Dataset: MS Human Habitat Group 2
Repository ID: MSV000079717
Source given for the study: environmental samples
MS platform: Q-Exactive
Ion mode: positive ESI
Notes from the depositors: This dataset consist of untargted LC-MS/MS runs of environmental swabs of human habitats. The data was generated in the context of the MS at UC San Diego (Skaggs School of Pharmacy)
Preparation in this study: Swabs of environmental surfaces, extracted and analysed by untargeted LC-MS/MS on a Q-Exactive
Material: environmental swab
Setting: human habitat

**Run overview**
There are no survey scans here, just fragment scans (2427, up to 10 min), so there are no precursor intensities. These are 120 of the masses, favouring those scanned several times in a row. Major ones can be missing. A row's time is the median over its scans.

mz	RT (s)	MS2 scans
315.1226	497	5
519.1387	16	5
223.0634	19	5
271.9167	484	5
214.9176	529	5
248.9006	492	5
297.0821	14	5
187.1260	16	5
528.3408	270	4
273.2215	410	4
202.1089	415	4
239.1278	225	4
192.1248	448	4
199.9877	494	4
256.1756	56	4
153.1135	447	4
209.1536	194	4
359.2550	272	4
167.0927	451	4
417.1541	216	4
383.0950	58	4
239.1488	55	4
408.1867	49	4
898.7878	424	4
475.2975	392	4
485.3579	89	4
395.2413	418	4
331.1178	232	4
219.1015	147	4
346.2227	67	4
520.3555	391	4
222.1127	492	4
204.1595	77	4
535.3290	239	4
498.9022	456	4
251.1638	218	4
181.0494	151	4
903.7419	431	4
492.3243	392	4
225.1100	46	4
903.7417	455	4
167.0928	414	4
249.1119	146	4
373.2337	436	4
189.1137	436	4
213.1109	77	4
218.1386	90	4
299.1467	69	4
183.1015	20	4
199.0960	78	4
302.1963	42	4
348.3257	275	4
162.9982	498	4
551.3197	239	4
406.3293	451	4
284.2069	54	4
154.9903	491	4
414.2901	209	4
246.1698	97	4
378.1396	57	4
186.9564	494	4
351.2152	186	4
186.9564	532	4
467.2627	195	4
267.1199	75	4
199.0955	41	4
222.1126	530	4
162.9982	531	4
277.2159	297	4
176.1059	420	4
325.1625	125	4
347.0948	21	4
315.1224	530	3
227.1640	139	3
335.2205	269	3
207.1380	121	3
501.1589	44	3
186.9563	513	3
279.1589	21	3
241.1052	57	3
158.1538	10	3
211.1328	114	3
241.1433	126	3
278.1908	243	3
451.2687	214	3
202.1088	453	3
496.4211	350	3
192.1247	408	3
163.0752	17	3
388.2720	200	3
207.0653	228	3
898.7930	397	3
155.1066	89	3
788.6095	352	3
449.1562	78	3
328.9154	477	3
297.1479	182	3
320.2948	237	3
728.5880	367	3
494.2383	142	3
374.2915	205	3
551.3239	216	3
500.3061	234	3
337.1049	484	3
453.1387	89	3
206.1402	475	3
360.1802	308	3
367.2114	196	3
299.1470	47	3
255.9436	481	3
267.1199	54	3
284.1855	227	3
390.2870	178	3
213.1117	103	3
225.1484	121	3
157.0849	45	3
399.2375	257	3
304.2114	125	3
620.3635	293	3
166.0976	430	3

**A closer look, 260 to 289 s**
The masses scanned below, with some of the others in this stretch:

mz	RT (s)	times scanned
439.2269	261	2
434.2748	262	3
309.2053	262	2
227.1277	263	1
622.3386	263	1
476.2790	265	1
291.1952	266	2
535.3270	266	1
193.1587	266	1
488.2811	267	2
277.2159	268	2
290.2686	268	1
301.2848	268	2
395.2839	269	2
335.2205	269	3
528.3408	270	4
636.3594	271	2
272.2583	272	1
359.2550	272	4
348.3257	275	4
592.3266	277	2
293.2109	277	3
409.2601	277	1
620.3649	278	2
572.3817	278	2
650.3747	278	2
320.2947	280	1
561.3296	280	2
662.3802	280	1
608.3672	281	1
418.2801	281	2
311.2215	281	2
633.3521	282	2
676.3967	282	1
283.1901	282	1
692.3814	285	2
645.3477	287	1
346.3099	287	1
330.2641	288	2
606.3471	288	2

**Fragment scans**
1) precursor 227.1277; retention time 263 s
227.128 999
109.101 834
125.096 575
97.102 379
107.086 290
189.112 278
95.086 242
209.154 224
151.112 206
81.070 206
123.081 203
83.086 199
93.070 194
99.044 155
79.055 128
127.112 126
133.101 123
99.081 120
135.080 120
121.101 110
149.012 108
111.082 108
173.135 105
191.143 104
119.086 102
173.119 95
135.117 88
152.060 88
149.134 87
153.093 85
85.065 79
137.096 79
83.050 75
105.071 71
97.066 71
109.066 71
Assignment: The ion is C12H19O4+. (p = 0.99).
Peak assignments:
- 227.128 = C12H19O4+ (precursor)
- 189.112 = C9H17O4+ (C3H2 lost)
- 151.112 = C10H15O+ (C2H4O3 lost)
- 137.096 = C9H13O+ (C3H6O3 lost)
- 135.117 = C10H15+ (C2H4O4 lost)
- 133.101 = C10H13+ (C2H6O4 lost)
- 127.112 = C8H15O+ (C4H4O3 lost)
- 121.101 = C9H13+ (C3H6O4 lost)
- 119.086 = C9H11+ (C3H8O4 lost)
- 109.101 = C8H13+ (C4H6O4 lost)
- 107.086 = C8H11+ (C4H8O4 lost)
- 99.081 = C6H11O+ (C6H8O3 lost)
- 99.044 = C5H7O2+ (C7H12O2 lost)
- 97.102 = C7H13+ (C5H6O4 lost)
- 95.086 = C7H11+ (C5H8O4 lost)
- 93.070 = C7H9+ (C5H10O4 lost)
- 85.065 = C5H9O+ (C7H10O3 lost)
- 83.086 = C6H11+ (C6H8O4 lost)
- 81.070 = C6H9+ (C6H10O4 lost)
- 79.055 = C6H7+ (C6H12O4 lost)

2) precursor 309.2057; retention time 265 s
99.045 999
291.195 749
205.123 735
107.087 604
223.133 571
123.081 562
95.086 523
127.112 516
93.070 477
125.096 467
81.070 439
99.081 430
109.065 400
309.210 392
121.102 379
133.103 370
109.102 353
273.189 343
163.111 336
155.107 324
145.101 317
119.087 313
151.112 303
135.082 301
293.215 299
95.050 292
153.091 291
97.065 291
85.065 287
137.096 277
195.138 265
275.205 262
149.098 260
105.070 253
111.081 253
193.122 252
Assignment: The ion is C18H29O4+. (p = 0.99).
Peak assignments:
- 309.210 = C18H29O4+ (precursor)
- 291.195 = C18H27O3+ (H2O lost)
- 223.133 = C13H19O3+ (C5H10O lost)
- 205.123 = C13H17O2+ (C5H12O2 lost)
- 195.138 = C12H19O2+ (C6H10O2 lost)
- 193.122 = C12H17O2+ (C6H12O2 lost)
- 163.111 = C11H15O+ (C7H14O3 lost)
- 155.107 = C9H15O2+ (C9H14O2 lost)
- 153.091 = C9H13O2+ (C9H16O2 lost)
- 151.112 = C10H15O+ (C8H14O3 lost)
- 145.101 = C11H13+ (C7H16O4 lost)
- 137.096 = C9H13O+ (C9H16O3 lost)
- 127.112 = C8H15O+ (C10H14O3 lost)
- 121.102 = C9H13+ (C9H16O4 lost)
- 111.081 = C7H11O+ (C11H18O3 lost)
- 109.102 = C8H13+
- 109.065 = C7H9O+
- 105.070 = C8H9+
- 99.081 = C6H11O+
- 99.045 = C5H7O2+
- 97.065 = C6H9O+
- 95.086 = C7H11+
- 95.050 = C6H7O+
- 93.070 = C7H9+
- 85.065 = C5H9O+
- 81.070 = C6H9+

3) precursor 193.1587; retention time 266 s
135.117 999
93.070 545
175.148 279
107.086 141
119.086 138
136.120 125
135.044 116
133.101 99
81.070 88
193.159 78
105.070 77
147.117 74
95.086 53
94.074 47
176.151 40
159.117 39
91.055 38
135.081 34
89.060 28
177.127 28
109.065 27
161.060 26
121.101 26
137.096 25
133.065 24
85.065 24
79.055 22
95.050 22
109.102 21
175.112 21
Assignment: Ion C13H21O+, likely [M+H]+ of C13H20O; structure open. (p = 0.79).
Peak assignments:
- 193.159 = C13H21O+ (precursor)
- 175.148 = C13H19+ (H2O lost)
- 147.117 = C11H15+ (C2H6O lost)
- 135.117 = C10H15+ (C3H6O lost)
- 133.101 = C10H13+ (C3H8O lost)
- 119.086 = C9H11+ (C4H10O lost)
- 107.086 = C8H11+ (C5H10O lost)
- 105.070 = C8H9+ (C5H12O lost)
- 95.086 = C7H11+ (C6H10O lost)
- 93.070 = C7H9+ (C6H12O lost)
- 81.070 = C6H9+ (C7H12O lost)
Structure candidates for C13H20O [M+H]+, most likely first:
- Ionone, CC(=O)C=CC1C(C)=CCCC1(C)C, p=0.05
- 1-(3-methyl-6-prop-1-en-2-ylcyclohex-2-en-1-yl)propan-2-one, C=C(C)C1CCC(C)=CC1CC(C)=O, p=0.05
- pseudoionone, CC(=O)C=CC=C(C)CCC=C(C)C, p=0.04
- none of these, p=0.86

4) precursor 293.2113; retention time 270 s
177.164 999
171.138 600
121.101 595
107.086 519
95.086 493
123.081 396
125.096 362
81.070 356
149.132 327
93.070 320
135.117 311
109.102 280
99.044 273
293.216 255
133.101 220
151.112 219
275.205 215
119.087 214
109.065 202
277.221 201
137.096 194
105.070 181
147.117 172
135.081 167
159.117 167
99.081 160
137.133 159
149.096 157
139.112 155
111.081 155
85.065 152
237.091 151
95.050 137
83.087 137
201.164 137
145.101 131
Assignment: Ion C18H29O3+, likely [M+H]+ of C18H28O3; structure open. (p = 0.79).
Peak assignments:
- 201.164 = C15H21+ (C3H8O3 lost)
- 177.164 = C13H21+ (C5H8O3 lost)
- 171.138 = C10H19O2+ (C8H10O lost)
- 159.117 = C12H15+ (C6H14O3 lost)
- 151.112 = C10H15O+ (C8H14O2 lost)
- 149.132 = C11H17+ (C7H12O3 lost)
- 149.096 = C10H13O+ (C8H16O2 lost)
- 147.117 = C11H15+ (C7H14O3 lost)
- 145.101 = C11H13+ (C7H16O3 lost)
- 139.112 = C9H15O+ (C9H14O2 lost)
- 137.133 = C10H17+ (C8H12O3 lost)
- 137.096 = C9H13O+ (C9H16O2 lost)
- 135.117 = C10H15+ (C8H14O3 lost)
- 133.101 = C10H13+ (C8H16O3 lost)
- 121.101 = C9H13+ (C9H16O3 lost)
- 111.081 = C7H11O+ (C11H18O2 lost)
- 109.102 = C8H13+ (C10H16O3 lost)
- 109.065 = C7H9O+ (C11H20O2 lost)
- 107.086 = C8H11+ (C10H18O3 lost)
- 105.070 = C8H9+ (C10H20O3 lost)
- 99.081 = C6H11O+ (C12H18O2 lost)
- 99.044 = C5H7O2+ (C13H22O lost)
- 95.086 = C7H11+ (C11H18O3 lost)
- 95.050 = C6H7O+ (C12H22O2 lost)
- 93.070 = C7H9+
- 85.065 = C5H9O+
- 81.070 = C6H9+

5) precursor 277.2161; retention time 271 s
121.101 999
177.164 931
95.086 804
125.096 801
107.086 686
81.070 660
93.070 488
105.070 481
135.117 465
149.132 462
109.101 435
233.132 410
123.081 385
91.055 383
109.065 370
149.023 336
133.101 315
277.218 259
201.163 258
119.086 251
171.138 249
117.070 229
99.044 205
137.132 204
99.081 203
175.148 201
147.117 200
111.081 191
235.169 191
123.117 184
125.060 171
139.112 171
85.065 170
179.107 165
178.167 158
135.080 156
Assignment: The ion is C18H29O2+. (p = 1.00).
Peak assignments:
- 277.218 = C18H29O2+ (precursor)
- 235.169 = C15H23O2+ (C3H6 lost)
- 201.163 = C15H21+ (C3H8O2 lost)
- 179.107 = C11H15O2+ (C7H14 lost)
- 177.164 = C13H21+ (C5H8O2 lost)
- 175.148 = C13H19+ (C5H10O2 lost)
- 171.138 = C10H19O2+ (C8H10 lost)
- 149.132 = C11H17+ (C7H12O2 lost)
- 147.117 = C11H15+ (C7H14O2 lost)
- 139.112 = C9H15O+ (C9H14O lost)
- 137.132 = C10H17+ (C8H12O2 lost)
- 135.117 = C10H15+ (C8H14O2 lost)
- 133.101 = C10H13+ (C8H16O2 lost)
- 125.060 = C7H9O2+ (C11H20 lost)
- 123.117 = C9H15+ (C9H14O2 lost)
- 121.101 = C9H13+ (C9H16O2 lost)
- 119.086 = C9H11+ (C9H18O2 lost)
- 117.070 = C9H9+ (C9H20O2 lost)
- 111.081 = C7H11O+ (C11H18O lost)
- 109.101 = C8H13+ (C10H16O2 lost)
- 109.065 = C7H9O+ (C11H20O lost)
- 107.086 = C8H11+ (C10H18O2 lost)
- 105.070 = C8H9+ (C10H20O2 lost)
- 99.081 = C6H11O+ (C12H18O lost)
- 99.044 = C5H7O2+ (C13H22 lost)
- 95.086 = C7H11+ (C11H18O2 lost)
- 93.070 = C7H9+ (C11H20O2 lost)
- 91.055 = C7H7+ (C11H22O2 lost)
- 85.065 = C5H9O+ (C13H20O lost)
- 81.070 = C6H9+ (C12H20O2 lost)

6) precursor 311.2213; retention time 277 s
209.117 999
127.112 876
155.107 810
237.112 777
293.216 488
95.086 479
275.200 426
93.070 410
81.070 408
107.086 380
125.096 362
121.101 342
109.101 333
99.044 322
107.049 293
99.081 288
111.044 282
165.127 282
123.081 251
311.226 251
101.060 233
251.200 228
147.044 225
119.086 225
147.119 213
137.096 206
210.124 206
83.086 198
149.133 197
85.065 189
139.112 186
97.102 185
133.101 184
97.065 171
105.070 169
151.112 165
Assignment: The ion is C18H31O4+. (p = 1.00).
Peak assignments:
- 275.200 = C18H27O2+ (2 H2O lost)
- 251.200 = C16H27O2+ (C2H4O2 lost)
- 209.117 = C12H17O3+ (C6H14O lost)
- 165.127 = C11H17O+ (C7H14O3 lost)
- 155.107 = C9H15O2+ (C9H16O2 lost)
- 151.112 = C10H15O+ (C8H16O3 lost)
- 149.133 = C11H17+ (C7H14O4 lost)
- 147.044 = C9H7O2+
- 139.112 = C9H15O+ (C9H16O3 lost)
- 137.096 = C9H13O+ (C9H18O3 lost)
- 133.101 = C10H13+ (C8H18O4 lost)
- 127.112 = C8H15O+ (C10H16O3 lost)
- 121.101 = C9H13+ (C9H18O4 lost)
- 119.086 = C9H11+ (C9H20O4 lost)
- 111.044 = C6H7O2+
- 109.101 = C8H13+
- 107.086 = C8H11+
- 107.049 = C7H7O+
- 105.070 = C8H9+
- 101.060 = C5H9O2+
- 99.081 = C6H11O+
- 99.044 = C5H7O2+
- 97.102 = C7H13+
- 97.065 = C6H9O+
- 95.086 = C7H11+
- 93.070 = C7H9+
- 85.065 = C5H9O+
- 83.086 = C6H11+
- 81.070 = C6H9+

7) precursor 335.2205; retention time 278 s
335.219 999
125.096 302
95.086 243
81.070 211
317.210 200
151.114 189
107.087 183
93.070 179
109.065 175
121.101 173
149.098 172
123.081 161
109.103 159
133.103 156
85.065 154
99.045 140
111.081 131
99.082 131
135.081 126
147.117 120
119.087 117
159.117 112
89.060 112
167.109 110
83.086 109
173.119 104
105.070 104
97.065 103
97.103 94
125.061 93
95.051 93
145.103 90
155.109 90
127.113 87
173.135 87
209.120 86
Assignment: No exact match. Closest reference: FA 18:3;O2 ([M+H-H2O]+ 293.2111), shifted by +42.0106 (+C2H2O). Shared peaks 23, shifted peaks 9. Ion formula C20H31O4+. The formula is firmer than the structure.
Peak assignments:
- 335.219 = C20H31O4+ (precursor)
- 159.117 = C12H15+ (C8H16O4 lost)
- 147.117 = C11H15+ (C9H16O4 lost)
- 121.101 = C9H13+
- 111.081 = C7H11O+
- 109.065 = C7H9O+
- 105.070 = C8H9+
- 99.045 = C5H7O2+
- 97.065 = C6H9O+
- 95.086 = C7H11+
- 93.070 = C7H9+
- 85.065 = C5H9O+
- 83.086 = C6H11+
- 81.070 = C6H9+

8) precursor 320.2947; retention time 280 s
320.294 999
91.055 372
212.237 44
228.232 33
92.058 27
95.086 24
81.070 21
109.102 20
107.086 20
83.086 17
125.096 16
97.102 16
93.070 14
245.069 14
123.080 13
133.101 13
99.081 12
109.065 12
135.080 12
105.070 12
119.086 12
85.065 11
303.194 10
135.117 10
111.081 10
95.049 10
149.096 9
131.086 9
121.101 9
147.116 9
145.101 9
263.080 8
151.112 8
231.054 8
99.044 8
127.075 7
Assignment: Ion C21H38NO+, likely [M]+ of C21H38NO; structure open. (p = 0.79). Likely class: Benzene and substituted derivatives.
Peak assignments:
- 320.294 = C21H38NO+ (precursor)
- 228.232 = C14H30NO+ (C7H8 lost)
- 212.237 = C14H30N+ (C7H8O lost)
- 109.102 = C8H13+
- 107.086 = C8H11+
- 97.102 = C7H13+
- 95.086 = C7H11+
- 91.055 = C7H7+
- 83.086 = C6H11+
- 81.070 = C6H9+
Structure candidates for C21H38NO [M]+, most likely first:
- benzyl-(2-hydroxydodecyl)-dimethylazanium, CCCCCCCCCCC(O)C[N+](C)(C)Cc1ccccc1, p=0.41
- none of these, p=0.59

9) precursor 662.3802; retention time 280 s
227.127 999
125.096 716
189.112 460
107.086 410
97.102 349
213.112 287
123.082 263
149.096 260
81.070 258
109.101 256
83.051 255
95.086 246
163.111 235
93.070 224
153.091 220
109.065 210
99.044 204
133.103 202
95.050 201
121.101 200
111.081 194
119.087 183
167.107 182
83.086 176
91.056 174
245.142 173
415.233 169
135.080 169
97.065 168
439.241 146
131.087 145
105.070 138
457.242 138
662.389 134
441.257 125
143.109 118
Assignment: Small ions: 149.096 C10H13O+, 121.101 C9H13+, 111.081 C7H11O+, 109.101 C8H13+, 109.065 C7H9O+, 107.086 C8H11+, 105.070 C8H9+, 99.044 C5H7O2+, 97.102 C7H13+, 97.065 C6H9O+, 95.086 C7H11+, 95.050 C6H7O+, 93.070 C7H9+, 83.086 C6H11+, 81.070 C6H9+. Formula candidates: C38H52N3O7+, score 0.11.

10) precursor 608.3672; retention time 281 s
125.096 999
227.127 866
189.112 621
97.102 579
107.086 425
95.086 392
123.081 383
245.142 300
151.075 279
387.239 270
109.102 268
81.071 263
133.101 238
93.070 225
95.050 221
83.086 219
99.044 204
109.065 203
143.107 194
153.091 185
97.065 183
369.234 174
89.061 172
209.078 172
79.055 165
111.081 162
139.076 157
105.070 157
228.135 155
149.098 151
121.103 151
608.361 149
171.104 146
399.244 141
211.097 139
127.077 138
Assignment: Small ions: 143.107 C8H15O2+, 133.101 C10H13+, 111.081 C7H11O+, 109.102 C8H13+, 109.065 C7H9O+, 107.086 C8H11+, 105.070 C8H9+, 99.044 C5H7O2+, 97.102 C7H13+, 97.065 C6H9O+, 95.086 C7H11+, 95.050 C6H7O+, 93.070 C7H9+, 83.086 C6H11+, 79.055 C6H7+.

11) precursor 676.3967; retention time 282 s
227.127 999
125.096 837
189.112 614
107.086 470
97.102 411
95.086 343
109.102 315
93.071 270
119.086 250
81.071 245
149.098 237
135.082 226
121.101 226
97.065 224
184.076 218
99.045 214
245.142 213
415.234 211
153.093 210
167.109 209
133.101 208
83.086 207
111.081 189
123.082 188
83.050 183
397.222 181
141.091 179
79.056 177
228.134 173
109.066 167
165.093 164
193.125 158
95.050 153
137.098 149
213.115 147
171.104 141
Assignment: Small ions: 141.091 C8H13O2+, 133.101 C10H13+, 121.101 C9H13+, 119.086 C9H11+, 111.081 C7H11O+, 109.102 C8H13+, 107.086 C8H11+, 99.045 C5H7O2+, 97.102 C7H13+, 97.065 C6H9O+, 95.086 C7H11+, 93.071 C7H9+, 83.086 C6H11+, 83.050 C5H7O+.

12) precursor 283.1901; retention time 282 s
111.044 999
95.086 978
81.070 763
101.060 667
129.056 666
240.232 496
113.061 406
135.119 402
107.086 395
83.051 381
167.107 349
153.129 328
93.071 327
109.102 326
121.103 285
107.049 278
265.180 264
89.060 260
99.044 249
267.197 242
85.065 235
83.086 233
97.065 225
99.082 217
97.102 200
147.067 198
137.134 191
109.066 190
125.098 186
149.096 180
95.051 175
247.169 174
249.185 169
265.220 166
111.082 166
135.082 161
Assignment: Ion C16H27O4+, likely [M+H]+ of C16H26O4; structure open. (p = 0.76).
Peak assignments:
- 265.180 = C16H25O3+ (H2O lost)
- 247.169 = C16H23O2+ (2 H2O lost)
- 167.107 = C10H15O2+ (C6H12O2 lost)
- 149.096 = C10H13O+ (C6H14O3 lost)
- 111.044 = C6H7O2+ (C10H20O2 lost)
- 109.102 = C8H13+ (C8H14O4 lost)
- 107.086 = C8H11+ (C8H16O4 lost)
- 107.049 = C7H7O+ (C9H20O3 lost)
- 101.060 = C5H9O2+ (C11H18O2 lost)
- 99.044 = C5H7O2+ (C11H20O2 lost)
- 97.102 = C7H13+ (C9H14O4 lost)
- 97.065 = C6H9O+ (C10H18O3 lost)
- 95.086 = C7H11+ (C9H16O4 lost)
- 85.065 = C5H9O+ (C11H18O3 lost)
- 83.086 = C6H11+
- 81.070 = C6H9+
Structure candidates for C16H26O4 [M+H]+, most likely first:
- CCCCCC=CC=CCOC(=O)CCCCC(=O)O (in silico), p=0.10
- 6-(3,7-dimethylocta-2,6-dienoxy)-6-oxohexanoic acid, CC(C)=CCCC(C)=CCOC(=O)CCCCC(=O)O, p=0.06
- none of these, p=0.84

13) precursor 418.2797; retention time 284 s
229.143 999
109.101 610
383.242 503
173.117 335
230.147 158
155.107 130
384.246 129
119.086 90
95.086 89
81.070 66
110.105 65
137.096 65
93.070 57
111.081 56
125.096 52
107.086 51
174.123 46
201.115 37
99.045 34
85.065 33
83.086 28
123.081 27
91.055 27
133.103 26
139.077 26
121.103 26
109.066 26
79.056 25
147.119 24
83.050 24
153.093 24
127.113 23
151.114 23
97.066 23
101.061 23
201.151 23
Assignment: Tentative composition C21H40NO7+.
Peak assignments:
- 383.242 = C21H35O6+ (H2O + NH3 lost)
- 229.143 = C12H21O4+ (C9H19NO3 lost)
- 173.117 = C9H17O3+
- 155.107 = C9H15O2+
- 137.096 = C9H13O+
- 119.086 = C9H11+
- 111.081 = C7H11O+
- 109.101 = C8H13+
- 107.086 = C8H11+
- 95.086 = C7H11+
- 93.070 = C7H9+
- 81.070 = C6H9+

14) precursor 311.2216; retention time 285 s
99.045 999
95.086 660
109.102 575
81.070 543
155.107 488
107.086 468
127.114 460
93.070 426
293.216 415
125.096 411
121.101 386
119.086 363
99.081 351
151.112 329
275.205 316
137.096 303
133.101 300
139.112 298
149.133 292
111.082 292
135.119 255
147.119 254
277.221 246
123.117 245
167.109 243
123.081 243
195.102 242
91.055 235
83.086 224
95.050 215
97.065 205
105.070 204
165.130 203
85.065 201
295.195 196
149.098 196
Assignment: The ion is C18H31O4+. (p = 1.00).
Peak assignments:
- 195.102 = C11H15O3+ (C7H16O lost)
- 155.107 = C9H15O2+ (C9H16O2 lost)
- 151.112 = C10H15O+ (C8H16O3 lost)
- 149.133 = C11H17+ (C7H14O4 lost)
- 139.112 = C9H15O+ (C9H16O3 lost)
- 137.096 = C9H13O+ (C9H18O3 lost)
- 133.101 = C10H13+ (C8H18O4 lost)
- 123.117 = C9H15+ (C9H16O4 lost)
- 121.101 = C9H13+ (C9H18O4 lost)
- 119.086 = C9H11+ (C9H20O4 lost)
- 109.102 = C8H13+
- 107.086 = C8H11+
- 105.070 = C8H9+
- 99.081 = C6H11O+
- 99.045 = C5H7O2+
- 97.065 = C6H9O+
- 95.086 = C7H11+
- 95.050 = C6H7O+
- 93.070 = C7H9+
- 91.055 = C7H7+
- 85.065 = C5H9O+
- 83.086 = C6H11+
- 81.070 = C6H9+
Structure candidates for C18H30O4 [M+H]+, most likely first:
- Sterebin A, CC(=O)C=CC1C(C)(O)C(O)C(O)C2C(C)(C)CCCC21C, p=0.08
- none of these, p=0.92

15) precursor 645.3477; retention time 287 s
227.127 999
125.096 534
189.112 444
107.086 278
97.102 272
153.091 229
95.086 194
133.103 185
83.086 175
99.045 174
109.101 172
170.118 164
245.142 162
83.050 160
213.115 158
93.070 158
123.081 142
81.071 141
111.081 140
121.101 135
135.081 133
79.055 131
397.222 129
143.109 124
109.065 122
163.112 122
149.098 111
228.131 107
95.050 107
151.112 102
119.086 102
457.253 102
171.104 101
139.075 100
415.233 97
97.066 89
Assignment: Tentative composition C32H53O13+. This ion alone may not settle the call. (p = 0.55).
Peak assignments:
- 415.233 = C21H35O8+
- 397.222 = C21H33O7+
- 227.127 = C12H19O4+
- 189.112 = C9H17O4+
- 163.112 = C11H15O+
- 153.091 = C9H13O2+
- 151.112 = C10H15O+
- 139.075 = C8H11O2+
- 121.101 = C9H13+
- 119.086 = C9H11+
- 111.081 = C7H11O+
- 109.101 = C8H13+
- 109.065 = C7H9O+
- 107.086 = C8H11+
- 99.045 = C5H7O2+
- 97.102 = C7H13+
- 95.086 = C7H11+
- 95.050 = C6H7O+
- 93.070 = C7H9+
- 83.086 = C6H11+
- 83.050 = C5H7O+
- 81.071 = C6H9+
- 79.055 = C6H7+

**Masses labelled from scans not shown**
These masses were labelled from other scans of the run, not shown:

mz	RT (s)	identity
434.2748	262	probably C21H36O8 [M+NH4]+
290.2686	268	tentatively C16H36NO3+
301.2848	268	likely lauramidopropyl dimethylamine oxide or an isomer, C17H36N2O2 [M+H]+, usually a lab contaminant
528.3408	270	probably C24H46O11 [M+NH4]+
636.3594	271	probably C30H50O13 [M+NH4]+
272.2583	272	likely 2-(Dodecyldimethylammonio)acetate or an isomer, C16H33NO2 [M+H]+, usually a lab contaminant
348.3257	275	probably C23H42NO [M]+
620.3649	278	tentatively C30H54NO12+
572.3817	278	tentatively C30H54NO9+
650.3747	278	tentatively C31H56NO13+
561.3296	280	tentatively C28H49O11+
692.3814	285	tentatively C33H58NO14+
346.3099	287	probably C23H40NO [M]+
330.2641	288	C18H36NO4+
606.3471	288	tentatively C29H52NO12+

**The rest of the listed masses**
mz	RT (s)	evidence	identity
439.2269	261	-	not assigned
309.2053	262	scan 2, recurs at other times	C18H29O4+ (perhaps background, or a peak's tail)
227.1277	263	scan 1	C12H19O4+
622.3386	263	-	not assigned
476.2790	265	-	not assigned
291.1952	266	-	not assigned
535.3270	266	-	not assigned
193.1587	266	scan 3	probably C13H20O [M+H]+
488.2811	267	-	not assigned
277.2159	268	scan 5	C18H29O2+
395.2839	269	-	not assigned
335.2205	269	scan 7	C20H31O4+
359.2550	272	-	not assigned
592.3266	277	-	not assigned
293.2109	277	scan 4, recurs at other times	probably C18H28O3 [M+H]+ (perhaps background, or a peak's tail)
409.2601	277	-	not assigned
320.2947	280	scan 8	probably C21H38NO [M]+
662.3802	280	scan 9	not assigned
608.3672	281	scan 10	not assigned
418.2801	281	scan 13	tentatively C21H40NO7+
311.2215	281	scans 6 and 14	C18H31O4+
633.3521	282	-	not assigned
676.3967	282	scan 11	not assigned
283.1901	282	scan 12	probably C16H26O4 [M+H]+
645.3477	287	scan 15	tentatively C32H53O13+